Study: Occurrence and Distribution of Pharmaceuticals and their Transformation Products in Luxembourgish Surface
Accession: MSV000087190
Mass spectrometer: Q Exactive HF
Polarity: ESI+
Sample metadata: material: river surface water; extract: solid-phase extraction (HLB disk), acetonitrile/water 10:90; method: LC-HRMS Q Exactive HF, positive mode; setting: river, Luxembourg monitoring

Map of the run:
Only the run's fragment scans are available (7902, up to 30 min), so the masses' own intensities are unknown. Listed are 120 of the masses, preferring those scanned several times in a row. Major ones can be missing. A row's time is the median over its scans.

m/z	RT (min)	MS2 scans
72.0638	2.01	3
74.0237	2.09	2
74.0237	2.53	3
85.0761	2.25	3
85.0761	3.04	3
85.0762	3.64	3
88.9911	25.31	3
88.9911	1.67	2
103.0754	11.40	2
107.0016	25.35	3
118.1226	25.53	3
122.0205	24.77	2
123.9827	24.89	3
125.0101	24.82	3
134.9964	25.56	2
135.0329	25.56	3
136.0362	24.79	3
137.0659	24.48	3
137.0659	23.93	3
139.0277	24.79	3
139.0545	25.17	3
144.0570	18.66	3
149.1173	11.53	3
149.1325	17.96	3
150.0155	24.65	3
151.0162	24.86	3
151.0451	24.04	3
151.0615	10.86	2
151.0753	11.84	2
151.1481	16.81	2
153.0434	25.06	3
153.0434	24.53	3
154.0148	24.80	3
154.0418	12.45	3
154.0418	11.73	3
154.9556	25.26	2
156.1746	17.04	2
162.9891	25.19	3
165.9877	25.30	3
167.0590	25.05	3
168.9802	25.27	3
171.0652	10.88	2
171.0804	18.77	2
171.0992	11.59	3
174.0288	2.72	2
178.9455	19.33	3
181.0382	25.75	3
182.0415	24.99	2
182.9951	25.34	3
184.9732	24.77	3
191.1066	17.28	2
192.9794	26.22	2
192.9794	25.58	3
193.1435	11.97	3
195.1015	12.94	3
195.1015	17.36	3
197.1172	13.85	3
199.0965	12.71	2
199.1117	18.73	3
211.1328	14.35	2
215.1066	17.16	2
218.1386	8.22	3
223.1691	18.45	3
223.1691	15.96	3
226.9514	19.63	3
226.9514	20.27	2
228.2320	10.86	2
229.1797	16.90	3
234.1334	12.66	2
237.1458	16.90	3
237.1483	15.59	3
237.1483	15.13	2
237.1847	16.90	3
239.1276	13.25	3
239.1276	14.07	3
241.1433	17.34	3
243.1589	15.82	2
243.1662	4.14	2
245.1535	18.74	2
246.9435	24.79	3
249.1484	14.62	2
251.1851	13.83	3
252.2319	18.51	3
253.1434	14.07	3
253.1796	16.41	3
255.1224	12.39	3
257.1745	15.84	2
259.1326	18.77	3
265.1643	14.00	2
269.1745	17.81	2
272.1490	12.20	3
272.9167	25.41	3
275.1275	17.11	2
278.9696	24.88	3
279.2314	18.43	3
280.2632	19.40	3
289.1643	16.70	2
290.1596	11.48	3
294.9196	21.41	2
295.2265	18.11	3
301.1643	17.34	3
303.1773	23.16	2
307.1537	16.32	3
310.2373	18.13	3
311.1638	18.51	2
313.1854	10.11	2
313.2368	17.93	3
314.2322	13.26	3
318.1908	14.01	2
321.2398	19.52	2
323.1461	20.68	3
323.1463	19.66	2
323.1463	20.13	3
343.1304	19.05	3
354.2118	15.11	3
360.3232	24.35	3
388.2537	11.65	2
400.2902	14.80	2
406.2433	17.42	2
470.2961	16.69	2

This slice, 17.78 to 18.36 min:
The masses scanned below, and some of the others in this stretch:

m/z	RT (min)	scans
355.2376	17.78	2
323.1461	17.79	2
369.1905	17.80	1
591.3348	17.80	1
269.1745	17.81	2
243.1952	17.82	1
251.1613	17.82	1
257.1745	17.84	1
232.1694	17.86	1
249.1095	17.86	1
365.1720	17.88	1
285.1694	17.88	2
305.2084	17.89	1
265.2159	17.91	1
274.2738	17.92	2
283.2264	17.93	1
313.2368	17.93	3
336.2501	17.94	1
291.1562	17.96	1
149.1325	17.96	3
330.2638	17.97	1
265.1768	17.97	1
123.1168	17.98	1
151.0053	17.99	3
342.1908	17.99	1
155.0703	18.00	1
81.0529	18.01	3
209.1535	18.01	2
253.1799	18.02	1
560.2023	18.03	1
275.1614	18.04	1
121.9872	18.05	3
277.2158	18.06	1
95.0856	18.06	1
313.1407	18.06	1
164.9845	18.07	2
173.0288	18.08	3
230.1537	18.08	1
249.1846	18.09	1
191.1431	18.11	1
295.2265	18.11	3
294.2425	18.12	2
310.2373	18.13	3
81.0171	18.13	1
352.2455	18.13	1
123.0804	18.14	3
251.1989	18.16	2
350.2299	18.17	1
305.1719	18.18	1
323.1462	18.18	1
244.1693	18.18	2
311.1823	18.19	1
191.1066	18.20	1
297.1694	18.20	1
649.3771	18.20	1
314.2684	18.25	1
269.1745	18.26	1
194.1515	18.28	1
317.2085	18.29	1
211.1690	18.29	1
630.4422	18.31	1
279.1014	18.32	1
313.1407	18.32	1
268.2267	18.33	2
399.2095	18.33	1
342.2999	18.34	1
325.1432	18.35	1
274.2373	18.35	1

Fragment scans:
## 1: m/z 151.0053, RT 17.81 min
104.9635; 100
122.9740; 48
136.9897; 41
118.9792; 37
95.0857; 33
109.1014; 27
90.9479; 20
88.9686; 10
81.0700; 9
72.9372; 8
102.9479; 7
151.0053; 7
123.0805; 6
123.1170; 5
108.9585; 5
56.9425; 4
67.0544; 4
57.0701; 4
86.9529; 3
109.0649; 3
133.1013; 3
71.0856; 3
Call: Likely inorganic or metal-containing ion.

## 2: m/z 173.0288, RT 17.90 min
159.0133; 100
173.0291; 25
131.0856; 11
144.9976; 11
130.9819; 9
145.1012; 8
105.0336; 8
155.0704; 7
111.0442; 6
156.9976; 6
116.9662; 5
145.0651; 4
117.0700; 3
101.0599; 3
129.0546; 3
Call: Mass differences fit C2H4 to 144.9976. Low-mass fragments fit 111.0442 C6H7O2+.

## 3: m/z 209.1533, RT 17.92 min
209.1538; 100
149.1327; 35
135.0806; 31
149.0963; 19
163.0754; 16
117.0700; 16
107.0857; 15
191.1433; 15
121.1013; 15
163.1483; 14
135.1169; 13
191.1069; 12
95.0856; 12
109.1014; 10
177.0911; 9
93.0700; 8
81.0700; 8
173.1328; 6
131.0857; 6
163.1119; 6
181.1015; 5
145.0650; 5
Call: The ion is C13H21O2+.
Assigned peaks:
81.0700 C6H9+
93.0700 C7H9+
95.0856 C7H11+
107.0857 C8H11+
109.1014 C8H13+
121.1013 C9H13+ (C4H8O2 lost)
131.0857 C10H11+
135.0806 C9H11O+ (C4H10O lost)
135.1169 C10H15+ (C3H6O2 lost)
149.0963 C10H13O+ (C3H8O lost)
149.1327 C11H17+ (C2H4O2 lost)
163.1119 C11H15O+ (C2H6O lost)
163.1483 C12H19+ (CH2O2 lost)
173.1328 C13H17+ (2 H2O lost)
191.1433 C13H19O+ (H2O lost)
209.1538 C13H21O2+ (precursor)

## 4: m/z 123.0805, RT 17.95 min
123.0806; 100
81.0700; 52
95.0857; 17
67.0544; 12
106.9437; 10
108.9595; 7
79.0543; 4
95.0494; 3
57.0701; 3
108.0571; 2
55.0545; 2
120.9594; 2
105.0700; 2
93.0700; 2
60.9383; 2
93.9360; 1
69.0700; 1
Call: The ion is C8H11O+. Class: Phenols.
Assigned peaks:
55.0545 C4H7+ (C4H4O lost)
57.0701 C4H9+ (C4H2O lost)
67.0544 C5H7+ (C3H4O lost)
79.0543 C6H7+ (C2H4O lost)
81.0700 C6H9+ (C2H2O lost)
95.0494 C6H7O+ (C2H4 lost)
95.0857 C7H11+ (CO lost)
105.0700 C8H9+ (H2O lost)
123.0806 C8H11O+ (precursor)

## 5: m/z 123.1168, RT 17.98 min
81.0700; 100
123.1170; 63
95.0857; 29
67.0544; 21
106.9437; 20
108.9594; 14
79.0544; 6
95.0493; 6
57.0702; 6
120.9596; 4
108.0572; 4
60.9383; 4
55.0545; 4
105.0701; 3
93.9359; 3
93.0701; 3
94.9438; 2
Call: The ion is C9H15+. May be an in-source fragment.
Assigned peaks:
57.0702 C4H9+ (C5H6 lost)
67.0544 C5H7+ (C4H8 lost)
79.0544 C6H7+ (C3H8 lost)
81.0700 C6H9+ (C3H6 lost)
95.0857 C7H11+ (C2H4 lost)
123.1170 C9H15+ (precursor)

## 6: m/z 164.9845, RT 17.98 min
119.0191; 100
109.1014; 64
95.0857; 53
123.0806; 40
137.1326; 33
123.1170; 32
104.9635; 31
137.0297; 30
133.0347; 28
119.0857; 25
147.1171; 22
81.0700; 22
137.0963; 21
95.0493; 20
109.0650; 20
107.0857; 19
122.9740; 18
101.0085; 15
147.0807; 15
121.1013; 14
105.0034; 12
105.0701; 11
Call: Mass differences fit C2H2O to 122.9740, C2H4O2 to 104.9635.

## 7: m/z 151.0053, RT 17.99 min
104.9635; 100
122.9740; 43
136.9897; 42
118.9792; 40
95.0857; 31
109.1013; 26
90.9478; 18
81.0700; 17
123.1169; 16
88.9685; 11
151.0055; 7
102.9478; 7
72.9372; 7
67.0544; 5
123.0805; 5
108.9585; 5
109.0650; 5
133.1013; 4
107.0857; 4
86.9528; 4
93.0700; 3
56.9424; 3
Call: Likely inorganic or metal-containing ion.

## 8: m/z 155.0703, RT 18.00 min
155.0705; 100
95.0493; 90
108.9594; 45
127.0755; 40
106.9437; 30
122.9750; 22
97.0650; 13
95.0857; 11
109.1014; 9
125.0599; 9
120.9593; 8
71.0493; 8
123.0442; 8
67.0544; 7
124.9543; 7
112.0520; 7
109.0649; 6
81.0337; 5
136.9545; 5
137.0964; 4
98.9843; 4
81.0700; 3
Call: The ion is C8H11O3+.
Assigned peaks:
67.0544 C5H7+ (C3H4O3 lost)
71.0493 C4H7O+ (C4H4O2 lost)
81.0337 C5H5O+ (C3H6O2 lost)
95.0493 C6H7O+ (C2H4O2 lost)
97.0650 C6H9O+ (C2H2O2 lost)
109.0649 C7H9O+ (CH2O2 lost)
123.0442 C7H7O2+ (CH4O lost)
125.0599 C7H9O2+ (CH2O lost)
127.0755 C7H11O2+ (CO lost)
155.0705 C8H11O3+ (precursor)

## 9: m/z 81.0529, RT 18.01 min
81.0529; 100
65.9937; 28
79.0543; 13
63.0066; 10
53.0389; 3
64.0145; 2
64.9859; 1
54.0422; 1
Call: Ion formula probably C5H6N+. What was isolated is the M+1 isotope of that ion.

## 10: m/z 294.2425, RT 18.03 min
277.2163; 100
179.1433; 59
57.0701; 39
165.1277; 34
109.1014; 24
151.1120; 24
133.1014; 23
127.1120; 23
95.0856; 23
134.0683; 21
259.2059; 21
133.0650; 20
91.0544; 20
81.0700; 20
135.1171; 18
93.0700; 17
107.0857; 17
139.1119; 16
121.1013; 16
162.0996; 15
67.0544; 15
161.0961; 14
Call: The ion is C18H32NO2+.
Assigned peaks:
57.0701 C4H9+
67.0544 C5H7+
81.0700 C6H9+
91.0544 C7H7+
93.0700 C7H9+
95.0856 C7H11+
107.0857 C8H11+
109.1014 C8H13+
121.1013 C9H13+
127.1120 C8H15O+
133.0650 C9H9O+
133.1014 C10H13+
135.1171 C10H15+
139.1119 C9H15O+
151.1120 C10H15O+
161.0961 C11H13O+
165.1277 C11H17O+
179.1433 C12H19O+
259.2059 C18H27O+ (H2O + NH3 lost)
277.2163 C18H29O2+ (NH3 lost)

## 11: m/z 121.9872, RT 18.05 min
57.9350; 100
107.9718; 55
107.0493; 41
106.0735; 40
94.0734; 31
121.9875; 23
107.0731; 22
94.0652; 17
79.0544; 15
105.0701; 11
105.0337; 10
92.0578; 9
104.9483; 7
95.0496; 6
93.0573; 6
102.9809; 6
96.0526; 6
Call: Likely inorganic or metal-containing ion. A better scan would help confirm this.

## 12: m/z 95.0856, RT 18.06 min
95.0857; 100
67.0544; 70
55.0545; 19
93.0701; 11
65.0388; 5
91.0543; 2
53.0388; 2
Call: The ion is C7H11+.
Assigned peaks:
55.0545 C4H7+ (C3H4 lost)
65.0388 C5H5+ (C2H6 lost)
67.0544 C5H7+ (C2H4 lost)
95.0857 C7H11+ (precursor)

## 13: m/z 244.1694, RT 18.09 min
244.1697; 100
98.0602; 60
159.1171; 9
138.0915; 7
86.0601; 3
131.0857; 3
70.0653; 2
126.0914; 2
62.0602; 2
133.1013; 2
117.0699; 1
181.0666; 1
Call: Ion formula probably C16H22NO+.
Assigned peaks:
70.0653 C4H8N+
86.0601 C4H8NO+
98.0602 C5H8NO+
131.0857 C10H11+
138.0915 C8H12NO+
159.1171 C12H15+ (C4H7NO lost)
244.1697 C16H22NO+ (precursor)

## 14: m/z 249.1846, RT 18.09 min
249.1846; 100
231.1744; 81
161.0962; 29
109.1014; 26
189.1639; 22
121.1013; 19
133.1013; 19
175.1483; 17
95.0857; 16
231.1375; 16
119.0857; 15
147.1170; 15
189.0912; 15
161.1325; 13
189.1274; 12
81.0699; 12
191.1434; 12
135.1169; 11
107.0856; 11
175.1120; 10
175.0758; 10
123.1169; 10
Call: The ion is C16H25O2+.
Assigned peaks:
81.0699 C6H9+
95.0857 C7H11+
107.0856 C8H11+
109.1014 C8H13+
119.0857 C9H11+
121.1013 C9H13+
123.1169 C9H15+
133.1013 C10H13+
135.1169 C10H15+
147.1170 C11H15+
161.0962 C11H13O+ (C5H12O lost)
161.1325 C12H17+ (C4H8O2 lost)
175.1120 C12H15O+ (C4H10O lost)
175.1483 C13H19+ (C3H6O2 lost)
189.1274 C13H17O+ (C3H8O lost)
189.1639 C14H21+ (C2H4O2 lost)
191.1434 C13H19O+ (C3H6O lost)
231.1744 C16H23O+ (H2O lost)
249.1846 C16H25O2+ (precursor)

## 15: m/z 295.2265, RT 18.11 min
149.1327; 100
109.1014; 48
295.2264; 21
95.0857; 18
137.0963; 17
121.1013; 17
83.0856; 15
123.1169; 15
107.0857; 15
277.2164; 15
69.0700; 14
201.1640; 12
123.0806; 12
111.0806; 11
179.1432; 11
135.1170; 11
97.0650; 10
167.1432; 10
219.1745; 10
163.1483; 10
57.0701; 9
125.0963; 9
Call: The ion is C18H31O3+.
Assigned peaks:
57.0701 C4H9+
69.0700 C5H9+
83.0856 C6H11+
95.0857 C7H11+
97.0650 C6H9O+
107.0857 C8H11+
109.1014 C8H13+
111.0806 C7H11O+
121.1013 C9H13+
123.0806 C8H11O+
123.1169 C9H15+
125.0963 C8H13O+
135.1170 C10H15+
137.0963 C9H13O+
149.1327 C11H17+
163.1483 C12H19+
167.1432 C11H19O+
179.1432 C12H19O+
201.1640 C15H21+
219.1745 C15H23O+ (C3H8O2 lost)
277.2164 C18H29O2+ (H2O lost)
295.2264 C18H31O3+ (precursor)

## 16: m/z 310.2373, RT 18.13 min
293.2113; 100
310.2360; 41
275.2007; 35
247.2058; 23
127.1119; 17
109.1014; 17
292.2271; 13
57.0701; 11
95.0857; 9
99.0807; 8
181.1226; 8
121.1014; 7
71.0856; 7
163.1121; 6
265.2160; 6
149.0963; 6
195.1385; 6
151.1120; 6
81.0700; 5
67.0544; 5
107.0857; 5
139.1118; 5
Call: The ion is C18H32NO3+.
Assigned peaks:
57.0701 C4H9+
67.0544 C5H7+
71.0856 C5H11+
81.0700 C6H9+
95.0857 C7H11+
99.0807 C6H11O+
107.0857 C8H11+
109.1014 C8H13+
121.1014 C9H13+
127.1119 C8H15O+
139.1118 C9H15O+
149.0963 C10H13O+
151.1120 C10H15O+
163.1121 C11H15O+
181.1226 C11H17O2+
195.1385 C12H19O2+
247.2058 C17H27O+ (CH5NO2 lost)
265.2160 C17H29O2+ (CH3NO lost)
275.2007 C18H27O2+ (H2O + NH3 lost)
292.2271 C18H30NO2+ (H2O lost)
293.2113 C18H29O3+ (NH3 lost)
310.2360 C18H32NO3+ (precursor)

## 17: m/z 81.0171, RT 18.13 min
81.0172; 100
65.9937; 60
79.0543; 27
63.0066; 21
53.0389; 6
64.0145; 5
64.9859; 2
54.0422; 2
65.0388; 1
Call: Mass differences fit H2O to 63.0066.

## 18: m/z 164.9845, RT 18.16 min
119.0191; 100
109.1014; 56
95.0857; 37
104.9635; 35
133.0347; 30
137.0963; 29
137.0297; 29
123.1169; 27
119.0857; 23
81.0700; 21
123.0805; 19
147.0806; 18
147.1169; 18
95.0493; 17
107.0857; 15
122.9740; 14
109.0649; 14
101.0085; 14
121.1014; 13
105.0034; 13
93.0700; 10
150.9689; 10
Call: Mass differences fit C2H2O to 122.9740, C2H4O2 to 104.9635.

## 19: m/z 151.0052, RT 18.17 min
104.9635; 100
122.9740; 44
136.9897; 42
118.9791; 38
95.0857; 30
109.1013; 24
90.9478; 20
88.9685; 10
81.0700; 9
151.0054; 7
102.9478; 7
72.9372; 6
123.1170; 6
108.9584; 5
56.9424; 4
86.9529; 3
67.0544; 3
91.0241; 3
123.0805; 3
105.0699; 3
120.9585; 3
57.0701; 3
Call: Likely inorganic or metal-containing ion.

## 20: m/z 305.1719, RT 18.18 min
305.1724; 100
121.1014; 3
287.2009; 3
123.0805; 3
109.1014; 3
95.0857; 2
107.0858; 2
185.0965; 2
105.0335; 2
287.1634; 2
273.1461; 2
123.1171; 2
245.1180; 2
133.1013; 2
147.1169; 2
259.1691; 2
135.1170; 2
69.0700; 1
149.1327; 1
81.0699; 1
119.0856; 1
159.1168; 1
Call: Ion formula probably C16H26NaO4+.
Assigned peaks:
69.0700 C5H9+
81.0699 C6H9+
95.0857 C7H11+
105.0335 C7H5O+
107.0858 C8H11+
109.1014 C8H13+
119.0856 C9H11+
121.1014 C9H13+
123.0805 C8H11O+
123.1171 C9H15+
133.1013 C10H13+
135.1170 C10H15+
147.1169 C11H15+
149.1327 C11H17+
159.1168 C12H15+
185.0965 C13H13O+
273.1461 C15H22NaO3+ (CH4O lost)
287.1634 C16H24NaO3+ (H2O lost)
305.1724 C16H26NaO4+ (precursor)

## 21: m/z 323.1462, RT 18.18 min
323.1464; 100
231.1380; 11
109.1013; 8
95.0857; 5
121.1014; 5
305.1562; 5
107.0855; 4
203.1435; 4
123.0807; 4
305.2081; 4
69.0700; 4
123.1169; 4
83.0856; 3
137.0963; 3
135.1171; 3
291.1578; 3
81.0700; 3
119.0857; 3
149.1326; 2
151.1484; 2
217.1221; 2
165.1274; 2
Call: Ion C15H24NaO6+, likely [M+Na]+ of C15H24O6; structure open.
Assigned peaks:
69.0700 C5H9+
81.0700 C6H9+
83.0856 C6H11+
95.0857 C7H11+
107.0855 C8H11+
109.1013 C8H13+
119.0857 C9H11+
121.1014 C9H13+
123.0807 C8H11O+
123.1169 C9H15+
135.1171 C10H15+
137.0963 C9H13O+
149.1326 C11H17+
151.1484 C11H19+
165.1274 C11H17O+
203.1435 C14H19O+
217.1221 C14H17O2+
231.1380 C15H19O2+
323.1464 C15H24NaO6+ (precursor)

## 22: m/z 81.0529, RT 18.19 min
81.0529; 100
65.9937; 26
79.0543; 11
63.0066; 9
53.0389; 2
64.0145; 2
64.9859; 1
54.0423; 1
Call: Ion formula probably C5H6N+. What was isolated is the M+1 isotope of that ion.

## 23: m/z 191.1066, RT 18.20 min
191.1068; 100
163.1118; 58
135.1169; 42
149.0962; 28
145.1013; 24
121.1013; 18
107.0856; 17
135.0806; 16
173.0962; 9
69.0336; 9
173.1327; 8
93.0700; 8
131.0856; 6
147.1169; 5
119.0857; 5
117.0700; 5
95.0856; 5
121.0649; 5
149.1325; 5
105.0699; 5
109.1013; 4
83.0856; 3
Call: The ion is C12H15O2+.
Assigned peaks:
69.0336 C4H5O+
83.0856 C6H11+
93.0700 C7H9+ (C5H6O2 lost)
95.0856 C7H11+ (C5H4O2 lost)
105.0699 C8H9+ (C4H6O2 lost)
107.0856 C8H11+ (C4H4O2 lost)
109.1013 C8H13+ (C4H2O2 lost)
117.0700 C9H9+ (C3H6O2 lost)
119.0857 C9H11+ (C3H4O2 lost)
121.0649 C8H9O+ (C4H6O lost)
121.1013 C9H13+ (C3H2O2 lost)
131.0856 C10H11+ (C2H4O2 lost)
135.0806 C9H11O+ (C3H4O lost)
135.1169 C10H15+ (C2O2 lost)
145.1013 C11H13+ (CH2O2 lost)
147.1169 C11H15+ (CO2 lost)
149.0962 C10H13O+ (C2H2O lost)
163.1118 C11H15O+ (CO lost)
173.0962 C12H13O+ (H2O lost)
191.1068 C12H15O2+ (precursor)

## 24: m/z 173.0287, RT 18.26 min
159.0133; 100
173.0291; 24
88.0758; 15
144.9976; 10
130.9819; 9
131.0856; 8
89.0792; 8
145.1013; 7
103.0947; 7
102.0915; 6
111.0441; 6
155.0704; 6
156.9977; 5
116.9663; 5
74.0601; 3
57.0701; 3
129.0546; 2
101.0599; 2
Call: Mass differences fit C2H4 to 144.9976. Low-mass fragments fit 111.0441 C6H7O2+.

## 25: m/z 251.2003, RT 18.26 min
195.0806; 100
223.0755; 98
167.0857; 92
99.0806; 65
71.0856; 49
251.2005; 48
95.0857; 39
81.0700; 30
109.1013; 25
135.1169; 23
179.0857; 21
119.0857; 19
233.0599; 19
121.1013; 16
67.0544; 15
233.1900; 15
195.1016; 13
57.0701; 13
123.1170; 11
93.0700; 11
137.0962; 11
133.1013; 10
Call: The ion is C16H27O2+.
Assigned peaks:
57.0701 C4H9+
67.0544 C5H7+
71.0856 C5H11+
81.0700 C6H9+
93.0700 C7H9+
95.0857 C7H11+
99.0806 C6H11O+
109.1013 C8H13+
119.0857 C9H11+
121.1013 C9H13+
123.1170 C9H15+
133.1013 C10H13+
135.1169 C10H15+
137.0962 C9H13O+
233.1900 C16H25O+ (H2O lost)
251.2005 C16H27O2+ (precursor)

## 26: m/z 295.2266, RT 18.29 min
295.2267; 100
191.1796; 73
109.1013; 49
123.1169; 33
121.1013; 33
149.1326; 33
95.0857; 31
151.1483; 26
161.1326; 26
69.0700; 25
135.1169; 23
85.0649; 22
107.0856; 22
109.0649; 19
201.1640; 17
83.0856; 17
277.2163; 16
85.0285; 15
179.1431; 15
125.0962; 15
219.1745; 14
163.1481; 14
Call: The ion is C18H31O3+.
Assigned peaks:
69.0700 C5H9+
83.0856 C6H11+
85.0285 C4H5O2+
85.0649 C5H9O+
95.0857 C7H11+
107.0856 C8H11+
109.0649 C7H9O+
109.1013 C8H13+
121.1013 C9H13+
123.1169 C9H15+
125.0962 C8H13O+
135.1169 C10H15+
149.1326 C11H17+
151.1483 C11H19+
161.1326 C12H17+
163.1481 C12H19+
179.1431 C12H19O+
191.1796 C14H23+
201.1640 C15H21+
219.1745 C15H23O+ (C3H8O2 lost)
277.2163 C18H29O2+ (H2O lost)
295.2267 C18H31O3+ (precursor)

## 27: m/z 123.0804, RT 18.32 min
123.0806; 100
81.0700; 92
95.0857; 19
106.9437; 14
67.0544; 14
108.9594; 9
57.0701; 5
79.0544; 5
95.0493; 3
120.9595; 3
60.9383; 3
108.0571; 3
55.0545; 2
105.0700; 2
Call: Ion C8H11O+, likely [M+H]+ of C8H10O; structure open. Class: Phenols.
Assigned peaks:
57.0701 C4H9+ (C4H2O lost)
67.0544 C5H7+ (C3H4O lost)
79.0544 C6H7+ (C2H4O lost)
81.0700 C6H9+ (C2H2O lost)
95.0857 C7H11+ (CO lost)
123.0806 C8H11O+ (precursor)
Possible structures for C8H10O [M+H]+ (probability):
3,4-Xylenol, Cc1ccc(O)cc1C: 0.06
2-Methylbenzyl alcohol, Cc1ccccc1CO: 0.04
2,4-dimethylphenol, Cc1ccc(O)c(C)c1: 0.04
4-Ethylphenol, CCc1ccc(O)cc1: 0.04
2,6-Xylenol, Cc1cccc(C)c1O: 0.04
other: 0.78

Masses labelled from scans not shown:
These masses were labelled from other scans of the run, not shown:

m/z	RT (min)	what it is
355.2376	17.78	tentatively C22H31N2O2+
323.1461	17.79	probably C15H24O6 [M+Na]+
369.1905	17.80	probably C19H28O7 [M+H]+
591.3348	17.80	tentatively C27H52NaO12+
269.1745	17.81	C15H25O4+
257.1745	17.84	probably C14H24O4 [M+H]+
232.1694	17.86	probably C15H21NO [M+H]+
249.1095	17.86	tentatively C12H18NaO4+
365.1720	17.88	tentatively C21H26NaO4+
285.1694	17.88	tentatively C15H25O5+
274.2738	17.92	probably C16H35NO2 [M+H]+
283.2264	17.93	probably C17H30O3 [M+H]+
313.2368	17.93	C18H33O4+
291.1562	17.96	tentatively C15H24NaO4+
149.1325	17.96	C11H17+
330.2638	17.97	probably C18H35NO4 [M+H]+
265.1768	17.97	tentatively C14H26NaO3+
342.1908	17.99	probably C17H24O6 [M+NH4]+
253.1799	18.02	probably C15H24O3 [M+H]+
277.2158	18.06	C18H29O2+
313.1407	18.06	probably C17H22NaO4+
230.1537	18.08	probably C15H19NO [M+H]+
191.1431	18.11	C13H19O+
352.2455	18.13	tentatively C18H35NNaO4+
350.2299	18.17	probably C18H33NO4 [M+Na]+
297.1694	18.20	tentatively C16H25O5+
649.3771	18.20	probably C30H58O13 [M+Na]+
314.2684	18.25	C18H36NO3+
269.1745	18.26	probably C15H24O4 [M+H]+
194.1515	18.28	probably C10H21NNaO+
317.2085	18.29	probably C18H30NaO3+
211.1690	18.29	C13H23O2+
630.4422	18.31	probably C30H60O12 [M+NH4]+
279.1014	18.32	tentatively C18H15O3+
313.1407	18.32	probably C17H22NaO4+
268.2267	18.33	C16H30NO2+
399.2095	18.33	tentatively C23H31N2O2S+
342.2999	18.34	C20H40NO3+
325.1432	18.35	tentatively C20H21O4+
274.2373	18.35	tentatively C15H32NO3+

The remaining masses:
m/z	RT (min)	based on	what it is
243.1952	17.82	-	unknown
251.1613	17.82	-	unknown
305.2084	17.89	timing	probably [M+Na]+ of the molecule that gives 283.2264 (C17H30O3)
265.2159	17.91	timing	probably [M+H-H2O]+ of the molecule that gives 283.2264 (C17H30O3)
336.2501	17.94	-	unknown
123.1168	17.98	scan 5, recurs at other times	C9H15+ (perhaps background, or a peak's tail)
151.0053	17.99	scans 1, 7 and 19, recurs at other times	probably an inorganic or metal-containing ion (perhaps background, or a peak's tail)
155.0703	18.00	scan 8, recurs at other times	C8H11O3+ (perhaps background, or a peak's tail)
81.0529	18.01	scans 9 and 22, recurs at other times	perhaps an isotope peak of C5H6N+ (perhaps background, or a peak's tail)
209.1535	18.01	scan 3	C13H21O2+
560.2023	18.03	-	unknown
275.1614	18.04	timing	probably [M+Na]+ of the molecule that gives 253.1799 (C15H24O3)
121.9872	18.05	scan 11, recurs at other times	probably an inorganic or metal-containing ion (perhaps background, or a peak's tail)
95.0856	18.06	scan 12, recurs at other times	C7H11+ (perhaps background, or a peak's tail)
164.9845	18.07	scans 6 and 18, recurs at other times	unknown (perhaps background, or a peak's tail)
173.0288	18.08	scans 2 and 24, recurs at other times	unknown (perhaps background, or a peak's tail)
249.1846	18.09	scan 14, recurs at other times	C16H25O2+ (perhaps background, or a peak's tail)
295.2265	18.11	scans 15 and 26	C18H31O3+
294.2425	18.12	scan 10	C18H32NO2+
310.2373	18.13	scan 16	C18H32NO3+
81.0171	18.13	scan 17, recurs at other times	unknown (perhaps background, or a peak's tail)
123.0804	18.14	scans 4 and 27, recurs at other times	probably C8H10O [M+H]+ (perhaps background, or a peak's tail)
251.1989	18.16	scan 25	C16H27O2+
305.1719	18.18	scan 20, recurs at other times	tentatively C16H26NaO4+ (perhaps background, or a peak's tail)
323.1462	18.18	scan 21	probably C15H24O6 [M+Na]+
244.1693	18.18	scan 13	tentatively C16H22NO+
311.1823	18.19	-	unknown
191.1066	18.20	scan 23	C12H15O2+

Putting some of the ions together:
- At 17.93 min, 3 masses probably come from one molecule, C17H30O3: 283.2264 [M+H]+, 305.2084 [M+Na]+ and 265.2159 [M+H-H2O]+.
- At 18.02 min, 2 masses probably come from one molecule, C15H24O3: 253.1799 [M+H]+ and 275.1614 [M+Na]+.